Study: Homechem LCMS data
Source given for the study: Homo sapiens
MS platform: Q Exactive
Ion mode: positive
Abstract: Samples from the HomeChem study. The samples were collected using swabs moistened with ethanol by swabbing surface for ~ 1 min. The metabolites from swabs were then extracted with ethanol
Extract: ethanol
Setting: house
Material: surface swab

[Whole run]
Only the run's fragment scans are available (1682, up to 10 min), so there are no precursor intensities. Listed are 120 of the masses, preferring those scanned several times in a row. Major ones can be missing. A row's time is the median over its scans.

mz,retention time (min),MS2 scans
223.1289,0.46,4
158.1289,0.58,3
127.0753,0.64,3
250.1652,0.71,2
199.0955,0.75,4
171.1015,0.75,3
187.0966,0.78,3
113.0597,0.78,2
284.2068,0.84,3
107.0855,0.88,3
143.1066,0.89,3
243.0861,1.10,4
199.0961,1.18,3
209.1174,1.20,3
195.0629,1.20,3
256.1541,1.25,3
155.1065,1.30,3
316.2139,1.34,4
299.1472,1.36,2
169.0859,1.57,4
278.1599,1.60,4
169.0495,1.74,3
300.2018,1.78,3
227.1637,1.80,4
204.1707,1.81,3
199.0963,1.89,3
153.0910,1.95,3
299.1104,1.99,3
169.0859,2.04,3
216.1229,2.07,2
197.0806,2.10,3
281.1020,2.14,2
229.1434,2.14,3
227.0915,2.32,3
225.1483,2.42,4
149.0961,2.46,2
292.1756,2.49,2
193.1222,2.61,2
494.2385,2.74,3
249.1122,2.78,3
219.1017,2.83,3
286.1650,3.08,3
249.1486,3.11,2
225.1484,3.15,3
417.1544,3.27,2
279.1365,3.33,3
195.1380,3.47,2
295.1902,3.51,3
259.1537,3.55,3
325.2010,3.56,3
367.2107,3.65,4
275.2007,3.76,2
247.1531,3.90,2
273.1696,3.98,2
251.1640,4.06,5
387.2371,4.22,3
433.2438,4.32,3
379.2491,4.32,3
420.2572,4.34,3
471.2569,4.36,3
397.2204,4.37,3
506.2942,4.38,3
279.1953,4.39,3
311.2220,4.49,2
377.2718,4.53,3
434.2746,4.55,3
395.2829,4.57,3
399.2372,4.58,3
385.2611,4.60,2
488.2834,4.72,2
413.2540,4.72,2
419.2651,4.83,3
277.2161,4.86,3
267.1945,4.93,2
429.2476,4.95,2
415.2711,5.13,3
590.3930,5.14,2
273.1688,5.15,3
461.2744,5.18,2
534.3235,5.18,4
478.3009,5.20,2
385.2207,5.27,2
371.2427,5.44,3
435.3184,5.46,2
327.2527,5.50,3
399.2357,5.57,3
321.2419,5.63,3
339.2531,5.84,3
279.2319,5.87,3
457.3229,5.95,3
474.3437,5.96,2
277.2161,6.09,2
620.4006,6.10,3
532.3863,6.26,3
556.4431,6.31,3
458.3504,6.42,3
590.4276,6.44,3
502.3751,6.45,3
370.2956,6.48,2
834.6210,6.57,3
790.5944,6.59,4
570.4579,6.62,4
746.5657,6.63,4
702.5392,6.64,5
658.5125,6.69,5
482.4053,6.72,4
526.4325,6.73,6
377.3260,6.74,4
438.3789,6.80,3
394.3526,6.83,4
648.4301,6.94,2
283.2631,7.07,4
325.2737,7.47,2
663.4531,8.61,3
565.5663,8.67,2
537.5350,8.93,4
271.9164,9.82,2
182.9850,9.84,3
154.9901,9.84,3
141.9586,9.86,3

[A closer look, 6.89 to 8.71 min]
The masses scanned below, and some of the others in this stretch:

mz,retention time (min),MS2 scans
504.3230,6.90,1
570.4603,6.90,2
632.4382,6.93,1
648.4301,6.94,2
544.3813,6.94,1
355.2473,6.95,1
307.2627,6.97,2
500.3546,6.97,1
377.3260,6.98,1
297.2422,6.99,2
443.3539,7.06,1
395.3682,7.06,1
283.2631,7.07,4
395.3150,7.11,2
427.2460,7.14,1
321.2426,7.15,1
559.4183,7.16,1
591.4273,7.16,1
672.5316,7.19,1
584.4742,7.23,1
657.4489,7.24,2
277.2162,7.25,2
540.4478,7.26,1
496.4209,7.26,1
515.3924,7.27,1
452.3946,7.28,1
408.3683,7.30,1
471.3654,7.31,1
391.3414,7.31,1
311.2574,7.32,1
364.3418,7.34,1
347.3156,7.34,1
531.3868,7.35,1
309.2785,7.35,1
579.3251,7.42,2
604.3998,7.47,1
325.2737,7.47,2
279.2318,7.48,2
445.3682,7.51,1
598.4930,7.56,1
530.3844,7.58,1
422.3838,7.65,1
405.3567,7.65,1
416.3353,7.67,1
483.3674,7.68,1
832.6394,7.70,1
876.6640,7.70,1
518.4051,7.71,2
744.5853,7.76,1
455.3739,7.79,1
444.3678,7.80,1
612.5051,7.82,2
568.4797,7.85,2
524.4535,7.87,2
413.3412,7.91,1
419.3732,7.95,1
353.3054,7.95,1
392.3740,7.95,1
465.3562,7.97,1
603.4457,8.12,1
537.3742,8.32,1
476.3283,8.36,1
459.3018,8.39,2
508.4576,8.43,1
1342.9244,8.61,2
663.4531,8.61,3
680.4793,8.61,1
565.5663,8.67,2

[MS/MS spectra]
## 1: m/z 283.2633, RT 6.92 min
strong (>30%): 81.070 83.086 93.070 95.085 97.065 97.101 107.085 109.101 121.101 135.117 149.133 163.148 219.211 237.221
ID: Level 3: C18H34O2 | [M+H]+ | FA 18:1 or isomer.
Assigned peaks: 81.070: C6H9+; 83.086: C6H11+; 93.070: C7H9+; 95.085: C7H11+; 97.065: C6H9O+; 97.101: C7H13+; 107.085: C8H11+; 109.101: C8H13+; 135.117: C10H15+; 149.133: C11H17+; 219.211: C16H27+

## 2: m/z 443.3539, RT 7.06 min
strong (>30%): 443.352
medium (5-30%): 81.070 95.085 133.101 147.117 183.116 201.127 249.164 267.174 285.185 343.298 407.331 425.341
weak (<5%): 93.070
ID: By mass alone: 147.117 C11H15+, 133.101 C10H13+, 95.085 C7H11+, 93.070 C7H9+, 81.070 C6H9+. No confident formula. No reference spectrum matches. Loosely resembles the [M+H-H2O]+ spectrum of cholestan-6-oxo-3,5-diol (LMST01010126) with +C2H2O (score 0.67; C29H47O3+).

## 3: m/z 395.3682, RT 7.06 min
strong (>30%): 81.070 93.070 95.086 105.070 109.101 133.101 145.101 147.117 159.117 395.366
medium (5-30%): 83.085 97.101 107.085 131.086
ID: C29H47+; most likely C29H50O2 as [M+H-2H2O]+. No structure assigned. Likely class: Steroids and steroid derivatives.
Assigned peaks: 81.070: C6H9+; 83.085: C6H11+; 93.070: C7H9+; 95.086: C7H11+; 97.101: C7H13+; 105.070: C8H9+; 107.085: C8H11+; 109.101: C8H13+; 131.086: C10H11+; 133.101: C10H13+; 145.101: C11H13+; 147.117: C11H15+; 159.117: C12H15+; 395.366: C29H47+ precursor

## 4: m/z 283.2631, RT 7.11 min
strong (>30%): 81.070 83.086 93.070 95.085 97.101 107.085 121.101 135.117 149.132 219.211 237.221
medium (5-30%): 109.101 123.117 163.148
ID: Probably FA 16:1 ethyl ester, C18H34O2, as [M+H]+.
Assigned peaks: 81.070: C6H9+; 83.086: C6H11+; 93.070: C7H9+; 95.085: C7H11+; 97.101: C7H13+; 107.085: C8H11+; 109.101: C8H13+; 123.117: C9H15+; 135.117: C10H15+; 149.132: C11H17+; 219.211: C16H27+; 237.221: C16H29O+ loss of C2H6O

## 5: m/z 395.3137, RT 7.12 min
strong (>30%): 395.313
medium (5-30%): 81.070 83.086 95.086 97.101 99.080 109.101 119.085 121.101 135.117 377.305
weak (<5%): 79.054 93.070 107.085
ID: By mass alone: 135.117 C10H15+, 119.085 C9H11+, 109.101 C8H13+, 107.085 C8H11+, 99.080 C6H11O+, 97.101 C7H13+, 95.086 C7H11+, 93.070 C7H9+, 83.086 C6H11+, 81.070 C6H9+, 79.054 C6H7+. No confident formula. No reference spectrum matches.

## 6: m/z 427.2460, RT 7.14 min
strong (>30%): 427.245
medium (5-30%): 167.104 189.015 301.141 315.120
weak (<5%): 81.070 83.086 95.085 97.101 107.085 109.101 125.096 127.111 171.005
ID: C24H36NaO5+; most likely C24H36O5 as [M+Na]+. No structure assigned. Likely class: Benzene and substituted derivatives.
Assigned peaks: 81.070: C6H9+; 83.086: C6H11+; 95.085: C7H11+; 97.101: C7H13+; 107.085: C8H11+; 109.101: C8H13+; 127.111: C8H15O+; 167.104: C8H16NaO2+; 189.015: C8H6NaO4+; 301.141: C16H22NaO4+; 315.120: C16H20NaO5+; 427.245: C24H36NaO5+ precursor
Chance of each structure for C24H36O5 [M+Na]+: CCCCC(CC)COC(=O)c1ccccc1C(=O)OCC(CC)CCC(C)=O (in silico) (0.08); 2-O-octanoyl 1-O-octyl benzene-1,2-dicarboxylate, CCCCCCCCOC(=O)c1ccccc1C(=O)OC(=O)CCCCCCC (0.05); not listed (0.87)

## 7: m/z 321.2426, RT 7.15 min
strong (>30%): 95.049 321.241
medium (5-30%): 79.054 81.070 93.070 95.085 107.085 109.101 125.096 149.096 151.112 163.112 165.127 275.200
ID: Tentative composition C20H33O3+.
Assigned peaks: 79.054: C6H7+; 81.070: C6H9+; 93.070: C7H9+; 95.049: C6H7O+; 95.085: C7H11+; 107.085: C8H11+; 109.101: C8H13+; 149.096: C10H13O+; 151.112: C10H15O+; 163.112: C11H15O+; 165.127: C11H17O+; 275.200: C18H27O2+ loss of C2H6O; 321.241: C20H33O3+ precursor

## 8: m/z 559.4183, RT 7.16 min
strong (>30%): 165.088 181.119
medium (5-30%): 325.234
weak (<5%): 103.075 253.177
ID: Tentative composition C29H60NaO8+. Another ion of the same compound would help confirm this.
Assigned peaks: 103.075: C5H11O2+; 181.119: C9H18NaO2+; 325.234: C17H34NaO4+

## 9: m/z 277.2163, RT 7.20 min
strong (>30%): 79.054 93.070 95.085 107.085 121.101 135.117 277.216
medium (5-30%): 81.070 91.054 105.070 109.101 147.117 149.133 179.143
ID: The ion is C18H29O2+.
Assigned peaks: 79.054: C6H7+; 81.070: C6H9+; 91.054: C7H7+; 93.070: C7H9+; 95.085: C7H11+; 105.070: C8H9+; 107.085: C8H11+; 109.101: C8H13+; 135.117: C10H15+; 147.117: C11H15+; 149.133: C11H17+; 179.143: C12H19O+ loss of C6H10O; 277.216: C18H29O2+ precursor

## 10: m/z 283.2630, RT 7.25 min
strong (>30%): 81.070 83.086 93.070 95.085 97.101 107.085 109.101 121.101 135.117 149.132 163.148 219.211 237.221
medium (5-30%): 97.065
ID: Tentative: FA 18:1 (C18H34O2, [M+H]+).
Assigned peaks: 81.070: C6H9+; 83.086: C6H11+; 93.070: C7H9+; 95.085: C7H11+; 97.065: C6H9O+; 97.101: C7H13+; 107.085: C8H11+; 109.101: C8H13+; 135.117: C10H15+; 149.132: C11H17+; 219.211: C16H27+

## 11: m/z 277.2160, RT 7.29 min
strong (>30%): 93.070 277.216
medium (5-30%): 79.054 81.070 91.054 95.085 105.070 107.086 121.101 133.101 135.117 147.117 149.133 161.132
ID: The ion is C18H29O2+.
Assigned peaks: 79.054: C6H7+; 81.070: C6H9+; 91.054: C7H7+; 93.070: C7H9+; 95.085: C7H11+; 105.070: C8H9+; 107.086: C8H11+; 133.101: C10H13+; 135.117: C10H15+; 147.117: C11H15+; 149.133: C11H17+; 161.132: C12H17+; 277.216: C18H29O2+ precursor

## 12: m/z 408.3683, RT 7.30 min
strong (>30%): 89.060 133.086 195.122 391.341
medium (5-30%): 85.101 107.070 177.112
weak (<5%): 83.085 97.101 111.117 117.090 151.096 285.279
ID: [M+NH4]+ of C22H46O5; a weak lead is 2-[2-[2-(2-tetradecoxyethoxy)ethoxy]ethoxy]ethanol, CCCCCCCCCCCCCCOCCOCCOCCOCCO or something close to it. Likely class: Organooxygen compounds.
Assigned peaks: 85.101: C6H13+; 107.070: C4H11O3+; 151.096: C6H15O4+; 195.122: C8H19O5+; 391.341: C22H47O5+ loss of NH3

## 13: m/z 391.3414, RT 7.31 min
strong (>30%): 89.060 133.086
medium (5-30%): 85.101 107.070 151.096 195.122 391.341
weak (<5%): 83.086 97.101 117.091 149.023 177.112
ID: Appears at about the same time as scan 12, and together they fit one molecule, C22H46O5, as [M+NH4]+ there and [M+H]+ here. The ion is then C22H47O5+.
Assigned peaks: 85.101: C6H13+; 107.070: C4H11O3+; 151.096: C6H15O4+; 195.122: C8H19O5+; 391.341: C22H47O5+ precursor

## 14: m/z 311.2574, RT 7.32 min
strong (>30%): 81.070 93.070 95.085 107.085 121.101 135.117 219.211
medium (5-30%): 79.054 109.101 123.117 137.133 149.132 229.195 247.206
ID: The ion is C19H35O3+.
Assigned peaks: 79.054: C6H7+; 81.070: C6H9+; 93.070: C7H9+; 95.085: C7H11+; 107.085: C8H11+; 109.101: C8H13+; 123.117: C9H15+; 135.117: C10H15+; 137.133: C10H17+; 149.132: C11H17+; 219.211: C16H27+ loss of C3H8O3; 229.195: C17H25+; 247.206: C17H27O+

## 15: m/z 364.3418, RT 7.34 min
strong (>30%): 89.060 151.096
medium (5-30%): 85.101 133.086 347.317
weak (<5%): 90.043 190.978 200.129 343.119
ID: [M+NH4]+ of C20H42O4; a weak lead is 2-[2-(2-tetradecoxyethoxy)ethoxy]ethanol, CCCCCCCCCCCCCCOCCOCCOCCO or something close to it. Likely class: Organooxygen compounds.
Assigned peaks: 85.101: C6H13+; 151.096: C6H15O4+

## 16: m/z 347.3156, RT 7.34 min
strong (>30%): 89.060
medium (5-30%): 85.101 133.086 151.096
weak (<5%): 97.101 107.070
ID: Elutes with scan 15, and together they fit one molecule, C20H42O4, as [M+NH4]+ there and [M+H]+ here. So this ion is probably C20H43O4+.
Assigned peaks: 85.101: C6H13+; 151.096: C6H15O4+

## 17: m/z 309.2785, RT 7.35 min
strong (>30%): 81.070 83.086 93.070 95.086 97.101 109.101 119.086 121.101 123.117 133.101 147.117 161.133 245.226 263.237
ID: Lipid FA 18:2 ethyl ester (C20H36O2, [M+H]+), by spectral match.
Assigned peaks: 81.070: C6H9+; 83.086: C6H11+; 93.070: C7H9+; 95.086: C7H11+; 97.101: C7H13+; 109.101: C8H13+; 119.086: C9H11+; 123.117: C9H15+; 133.101: C10H13+; 147.117: C11H15+; 161.133: C12H17+; 245.226: C18H29+; 263.237: C18H31O+ loss of C2H6O

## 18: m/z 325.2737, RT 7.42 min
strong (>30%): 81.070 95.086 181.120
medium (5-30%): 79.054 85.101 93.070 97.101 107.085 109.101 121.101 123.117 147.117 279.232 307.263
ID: The ion is C20H37O3+.
Assigned peaks: 79.054: C6H7+; 81.070: C6H9+; 85.101: C6H13+; 93.070: C7H9+; 95.086: C7H11+; 97.101: C7H13+; 107.085: C8H11+; 109.101: C8H13+; 123.117: C9H15+; 147.117: C11H15+; 279.232: C18H31O2+ loss of C2H6O; 307.263: C20H35O2+ loss of H2O

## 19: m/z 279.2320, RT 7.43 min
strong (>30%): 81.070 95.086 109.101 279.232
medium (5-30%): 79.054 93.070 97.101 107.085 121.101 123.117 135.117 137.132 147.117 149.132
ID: Tentative: FA 18:3 (C18H30O2, [M+H]+).
Assigned peaks: 79.054: C6H7+; 81.070: C6H9+; 93.070: C7H9+; 95.086: C7H11+; 97.101: C7H13+; 107.085: C8H11+; 109.101: C8H13+; 123.117: C9H15+; 135.117: C10H15+; 137.132: C10H17+; 147.117: C11H15+; 149.132: C11H17+; 279.232: C18H31O2+ precursor

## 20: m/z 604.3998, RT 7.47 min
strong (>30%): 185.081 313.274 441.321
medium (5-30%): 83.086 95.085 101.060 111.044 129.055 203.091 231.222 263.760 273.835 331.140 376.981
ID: By mass alone: 129.055 C6H9O3+, 111.044 C6H7O2+, 101.060 C5H9O2+, 95.085 C7H11+, 83.086 C6H11+. No confident formula. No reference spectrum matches.

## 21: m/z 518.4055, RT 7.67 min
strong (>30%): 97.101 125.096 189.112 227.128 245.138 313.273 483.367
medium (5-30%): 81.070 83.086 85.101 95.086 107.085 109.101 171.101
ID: The ion is C28H56NO7+. Likely class: Glycerolipids.
Assigned peaks: 81.070: C6H9+; 83.086: C6H11+; 85.101: C6H13+; 95.086: C7H11+; 97.101: C7H13+; 107.085: C8H11+; 109.101: C8H13+; 171.101: C9H15O3+; 189.112: C9H17O4+; 227.128: C12H19O4+; 245.138: C12H21O5+; 313.273: C19H37O3+; 483.367: C28H51O6+ loss of H2O + NH3

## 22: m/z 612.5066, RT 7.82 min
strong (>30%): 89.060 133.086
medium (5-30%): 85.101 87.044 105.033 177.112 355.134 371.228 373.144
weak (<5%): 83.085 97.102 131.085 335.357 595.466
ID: [M+NH4]+ of C32H66O9; a weak lead is CCCCCCCCCCCCCCCCOCCOCCOCCOCCOCCOCCOCCOCCO or something close to it. Likely class: Organooxygen compounds.
Assigned peaks: 83.085: C6H11+; 85.101: C6H13+; 87.044: C4H7O2+; 97.102: C7H13+; 105.033: C7H5O+; 371.228: C16H35O9+

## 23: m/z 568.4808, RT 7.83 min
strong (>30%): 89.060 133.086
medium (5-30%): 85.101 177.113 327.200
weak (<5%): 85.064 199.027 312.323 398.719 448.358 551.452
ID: By mass alone: 133.086 C6H13O3+, 89.060 C4H9O2+, 85.101 C6H13+. No confident formula. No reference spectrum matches.

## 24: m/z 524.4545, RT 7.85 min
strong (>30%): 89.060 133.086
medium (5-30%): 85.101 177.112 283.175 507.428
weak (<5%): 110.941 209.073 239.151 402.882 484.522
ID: [M+NH4]+ of C28H58O7; a weak lead is CCCCCCCCCCCCCCCCOCCOCCOCCOCCOCCOCCO or something close to it.
Assigned peaks: 85.101: C6H13+; 283.175: C12H27O7+

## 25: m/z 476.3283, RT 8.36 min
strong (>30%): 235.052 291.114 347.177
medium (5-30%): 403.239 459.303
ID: Tentatively bis(2,4-ditert-butylphenyl) hydrogen phosphite, CC(C)(C)c1ccc(OP(O)Oc2ccc(C(C)(C)C)cc2C(C)(C)C)c(C(C)(C)C)c1 (C28H43O3P, [M+NH4]+). Likely class: Benzene and substituted derivatives.
Assigned peaks: 235.052: C12H12O3P+; 291.114: C16H20O3P+; 347.177: C20H28O3P+; 403.239: C24H36O3P+ loss of C4H11N; 459.303: C28H44O3P+ loss of NH3
Chance of each structure for C28H43O3P [M+NH4]+: bis(2,4-ditert-butylphenyl) hydrogen phosphite, CC(C)(C)c1ccc(OP(O)Oc2ccc(C(C)(C)C)cc2C(C)(C)C)c(C(C)(C)C)c1 (0.57); not listed (0.43)

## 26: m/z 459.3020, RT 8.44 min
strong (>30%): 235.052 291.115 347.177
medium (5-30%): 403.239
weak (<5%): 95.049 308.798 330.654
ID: Appears at about the same time as scan 25, and together they fit one molecule, C28H43O3P, as [M+NH4]+ there and [M+H]+ here. The ion is then C28H44O3P+.
Assigned peaks: 235.052: C12H12O3P+; 291.115: C16H20O3P+; 347.177: C20H28O3P+; 403.239: C24H36O3P+ loss of C4H8
Chance of each structure for C28H43O3P [M+H]+: bis(2,4-ditert-butylphenyl) hydrogen phosphite, CC(C)(C)c1ccc(OP(O)Oc2ccc(C(C)(C)C)cc2C(C)(C)C)c(C(C)(C)C)c1 (0.49); bis(3,5-ditert-butylphenyl) hydrogen phosphite, CC(C)(C)c1cc(OP(O)Oc2cc(C(C)(C)C)cc(C(C)(C)C)c2)cc(C(C)(C)C)c1 (0.03); bis(3,4-ditert-butylphenyl) hydrogen phosphite, CC(C)(C)c1ccc(OP(O)Oc2ccc(C(C)(C)C)c(C(C)(C)C)c2)cc1C(C)(C)C (0.03); not listed (0.45)

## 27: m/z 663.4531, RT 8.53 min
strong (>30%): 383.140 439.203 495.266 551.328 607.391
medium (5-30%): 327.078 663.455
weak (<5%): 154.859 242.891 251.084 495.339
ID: Level 2: Tris(2,4-di-tert-butylphenyl)phosphate | C42H63O4P | [M+H]+ | CC(C)(C)c1ccc(OP(=O)(Oc2ccc(C(C)(C)C)cc2C(C)(C)C)Oc2ccc(C(C)(C)C)cc2C(C)(C)C)c(C(C)(C)C)c1. (Organic acids and derivatives > Organic phosphoric acids and derivatives).
Assigned peaks: 383.140: C22H24O4P+; 439.203: C26H32O4P+; 495.266: C30H40O4P+; 551.328: C34H48O4P+; 607.391: C38H56O4P+ loss of C4H8; 663.455: C42H64O4P+ precursor

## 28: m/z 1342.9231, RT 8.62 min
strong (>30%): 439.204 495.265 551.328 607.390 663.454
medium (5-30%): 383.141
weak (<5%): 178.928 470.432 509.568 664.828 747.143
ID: Elutes with scan 27, and the two masses fit one molecule, C42H63O4P, as [M+H]+ there and [2M+NH4]+ here. Tentatively Tris(2,4-di-tert-butylphenyl)phosphate, CC(C)(C)c1ccc(OP(=O)(Oc2ccc(C(C)(C)C)cc2C(C)(C)C)Oc2ccc(C(C)(C)C)cc2C(C)(C)C)c(C(C)(C)C)c1 (C42H63O4P, [2M+NH4]+). Another ion of the same compound would help confirm this.
Assigned peaks: 383.141: C22H24O4P+

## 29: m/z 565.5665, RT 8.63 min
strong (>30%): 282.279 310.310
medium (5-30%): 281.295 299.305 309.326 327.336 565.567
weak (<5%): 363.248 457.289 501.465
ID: Likely N-[2-(hexadecanoylamino)ethyl]octadecanamide, CCCCCCCCCCCCCCCCCC(=O)NCCNC(=O)CCCCCCCCCCCCCCC or a close isomer (C36H72N2O2, [M+H]+). Likely class: Fatty Acyls.
Assigned peaks: 281.295: C18H37N2+; 282.279: C18H36NO+; 299.305: C18H39N2O+; 309.326: C20H41N2+; 310.310: C20H40NO+; 327.336: C20H43N2O+; 565.567: C36H73N2O2+ precursor

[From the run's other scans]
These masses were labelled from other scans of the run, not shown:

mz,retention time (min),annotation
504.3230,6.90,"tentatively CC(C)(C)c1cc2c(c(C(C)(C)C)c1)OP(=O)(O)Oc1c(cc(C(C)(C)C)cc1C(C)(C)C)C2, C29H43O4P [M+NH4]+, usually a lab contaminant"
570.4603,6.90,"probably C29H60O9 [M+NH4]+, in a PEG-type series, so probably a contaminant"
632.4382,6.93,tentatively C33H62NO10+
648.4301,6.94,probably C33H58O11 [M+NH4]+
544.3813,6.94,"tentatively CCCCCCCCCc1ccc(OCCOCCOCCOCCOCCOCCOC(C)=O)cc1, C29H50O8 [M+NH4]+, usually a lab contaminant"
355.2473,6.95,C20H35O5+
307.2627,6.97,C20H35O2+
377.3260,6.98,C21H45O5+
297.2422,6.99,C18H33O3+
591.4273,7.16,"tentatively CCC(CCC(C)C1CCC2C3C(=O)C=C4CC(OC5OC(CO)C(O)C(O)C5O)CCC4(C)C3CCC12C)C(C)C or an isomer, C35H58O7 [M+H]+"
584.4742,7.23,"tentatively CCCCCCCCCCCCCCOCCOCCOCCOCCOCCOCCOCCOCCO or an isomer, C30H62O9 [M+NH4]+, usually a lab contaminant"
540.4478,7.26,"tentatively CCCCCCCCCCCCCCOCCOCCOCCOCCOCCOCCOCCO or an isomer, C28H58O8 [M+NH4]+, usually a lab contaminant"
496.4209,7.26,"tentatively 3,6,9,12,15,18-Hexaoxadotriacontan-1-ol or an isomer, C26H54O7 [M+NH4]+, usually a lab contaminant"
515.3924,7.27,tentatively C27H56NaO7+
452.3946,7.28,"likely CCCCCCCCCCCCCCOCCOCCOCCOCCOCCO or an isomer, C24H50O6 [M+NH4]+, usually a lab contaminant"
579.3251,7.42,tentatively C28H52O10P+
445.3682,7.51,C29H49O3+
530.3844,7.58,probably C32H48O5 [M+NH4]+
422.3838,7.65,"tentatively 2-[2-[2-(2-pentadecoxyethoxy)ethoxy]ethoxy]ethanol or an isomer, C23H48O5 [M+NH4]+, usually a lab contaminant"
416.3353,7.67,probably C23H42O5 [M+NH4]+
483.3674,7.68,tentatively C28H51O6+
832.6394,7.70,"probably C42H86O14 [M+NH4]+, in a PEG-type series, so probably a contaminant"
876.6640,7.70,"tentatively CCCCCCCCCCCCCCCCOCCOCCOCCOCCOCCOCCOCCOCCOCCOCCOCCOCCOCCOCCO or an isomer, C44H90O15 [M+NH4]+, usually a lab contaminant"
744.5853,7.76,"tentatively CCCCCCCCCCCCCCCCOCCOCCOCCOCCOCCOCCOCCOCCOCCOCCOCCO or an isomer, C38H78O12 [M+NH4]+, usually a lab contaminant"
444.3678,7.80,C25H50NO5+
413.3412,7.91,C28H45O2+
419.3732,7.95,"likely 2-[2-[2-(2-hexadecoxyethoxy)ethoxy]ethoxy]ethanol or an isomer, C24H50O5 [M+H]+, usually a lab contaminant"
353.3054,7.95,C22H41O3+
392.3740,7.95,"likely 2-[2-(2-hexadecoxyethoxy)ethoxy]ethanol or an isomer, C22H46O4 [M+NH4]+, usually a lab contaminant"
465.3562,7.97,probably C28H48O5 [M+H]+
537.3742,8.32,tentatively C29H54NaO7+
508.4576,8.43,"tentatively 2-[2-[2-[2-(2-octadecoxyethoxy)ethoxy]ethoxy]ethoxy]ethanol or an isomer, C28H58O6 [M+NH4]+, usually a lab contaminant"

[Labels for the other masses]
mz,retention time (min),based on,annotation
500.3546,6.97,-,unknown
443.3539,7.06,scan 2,unknown
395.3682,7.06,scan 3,probably C29H50O2 [M+H-2H2O]+
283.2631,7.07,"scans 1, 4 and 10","likely FA 16:1 ethyl ester, C18H34O2 [M+H]+"
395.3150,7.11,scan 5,unknown
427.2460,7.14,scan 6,probably C24H36O5 [M+Na]+
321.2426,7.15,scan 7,tentatively C20H33O3+
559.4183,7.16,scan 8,tentatively C29H60NaO8+
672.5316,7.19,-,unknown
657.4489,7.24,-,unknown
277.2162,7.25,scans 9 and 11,C18H29O2+
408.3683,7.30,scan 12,"tentatively 2-[2-[2-(2-tetradecoxyethoxy)ethoxy]ethoxy]ethanol or an isomer, C22H46O5 [M+NH4]+, usually a lab contaminant"
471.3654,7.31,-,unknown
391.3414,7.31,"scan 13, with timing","probably [M+H]+ of the molecule that gives 408.3683 (C22H46O5), usually a lab contaminant"
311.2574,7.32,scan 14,C19H35O3+
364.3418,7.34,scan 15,"tentatively 2-[2-(2-tetradecoxyethoxy)ethoxy]ethanol or an isomer, C20H42O4 [M+NH4]+, usually a lab contaminant"
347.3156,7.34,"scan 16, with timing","probably [M+H]+ of the molecule that gives 364.3418 (tentatively 2-[2-(2-tetradecoxyethoxy)ethoxy]ethanol or an isomer), usually a lab contaminant"
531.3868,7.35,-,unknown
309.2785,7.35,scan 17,"putatively FA 18:2 ethyl ester, C20H36O2 [M+H]+"
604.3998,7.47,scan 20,unknown
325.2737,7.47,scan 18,C20H37O3+
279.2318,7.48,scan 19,"tentatively FA 18:3 or an isomer, C18H30O2 [M+H]+"
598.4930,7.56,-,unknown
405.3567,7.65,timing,"probably [M+H]+ of the molecule that gives 422.3838 (C23H48O5), usually a lab contaminant"
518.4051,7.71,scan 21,C28H56NO7+
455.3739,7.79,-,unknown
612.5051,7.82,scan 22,"tentatively CCCCCCCCCCCCCCCCOCCOCCOCCOCCOCCOCCOCCOCCO or an isomer, C32H66O9 [M+NH4]+, usually a lab contaminant"
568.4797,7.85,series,"likely a PEG-type polymer or detergent, in a series 44.026 Da apart in neutral mass"
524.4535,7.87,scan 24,"tentatively CCCCCCCCCCCCCCCCOCCOCCOCCOCCOCCOCCO or an isomer, C28H58O7 [M+NH4]+, usually a lab contaminant"
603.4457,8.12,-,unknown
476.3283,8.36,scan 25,"tentatively bis(2,4-ditert-butylphenyl) hydrogen phosphite, C28H43O3P [M+NH4]+, usually a lab contaminant"
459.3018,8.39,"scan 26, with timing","probably [M+H]+ of the molecule that gives 476.3283 (C28H43O3P), usually a lab contaminant"
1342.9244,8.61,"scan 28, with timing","probably [2M+NH4]+ of the molecule that gives 663.4531 (putatively Tris(2,4-di-tert-butylphenyl)phosphate), usually a lab contaminant"
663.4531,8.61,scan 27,"putatively Tris(2,4-di-tert-butylphenyl)phosphate, C42H63O4P [M+H]+, usually a lab contaminant"
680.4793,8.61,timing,"probably [M+NH4]+ of the molecule that gives 663.4531 (putatively Tris(2,4-di-tert-butylphenyl)phosphate), usually a lab contaminant"
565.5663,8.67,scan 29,"likely N-[2-(hexadecanoylamino)ethyl]octadecanamide or an isomer, C36H72N2O2 [M+H]+, usually a lab contaminant"

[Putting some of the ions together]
- At 7.30 min, 2 masses probably come from one molecule, tentatively 2-[2-[2-(2-tetradecoxyethoxy)ethoxy]ethoxy]ethanol or an isomer (C22H46O5), usually a lab contaminant: 408.3683 [M+NH4]+ and 391.3414 [M+H]+.
- At 7.34 min, 2 masses probably come from one molecule, tentatively 2-[2-(2-tetradecoxyethoxy)ethoxy]ethanol or an isomer (C20H42O4), usually a lab contaminant: 364.3418 [M+NH4]+ and 347.3156 [M+H]+.
- At 7.65 min, 2 masses probably come from one molecule, tentatively 2-[2-[2-(2-pentadecoxyethoxy)ethoxy]ethoxy]ethanol or an isomer (C23H48O5), usually a lab contaminant: 422.3838 [M+NH4]+ and 405.3567 [M+H]+.
- At 8.36 min, 2 masses probably come from one molecule, tentatively bis(2,4-ditert-butylphenyl) hydrogen phosphite (C28H43O3P), usually a lab contaminant: 476.3283 [M+NH4]+ and 459.3018 [M+H]+.
- At 8.61 min, 3 masses probably come from one molecule, putatively Tris(2,4-di-tert-butylphenyl)phosphate (C42H63O4P), usually a lab contaminant: 663.4531 [M+H]+, 680.4793 [M+NH4]+ and 1342.9244 [2M+NH4]+.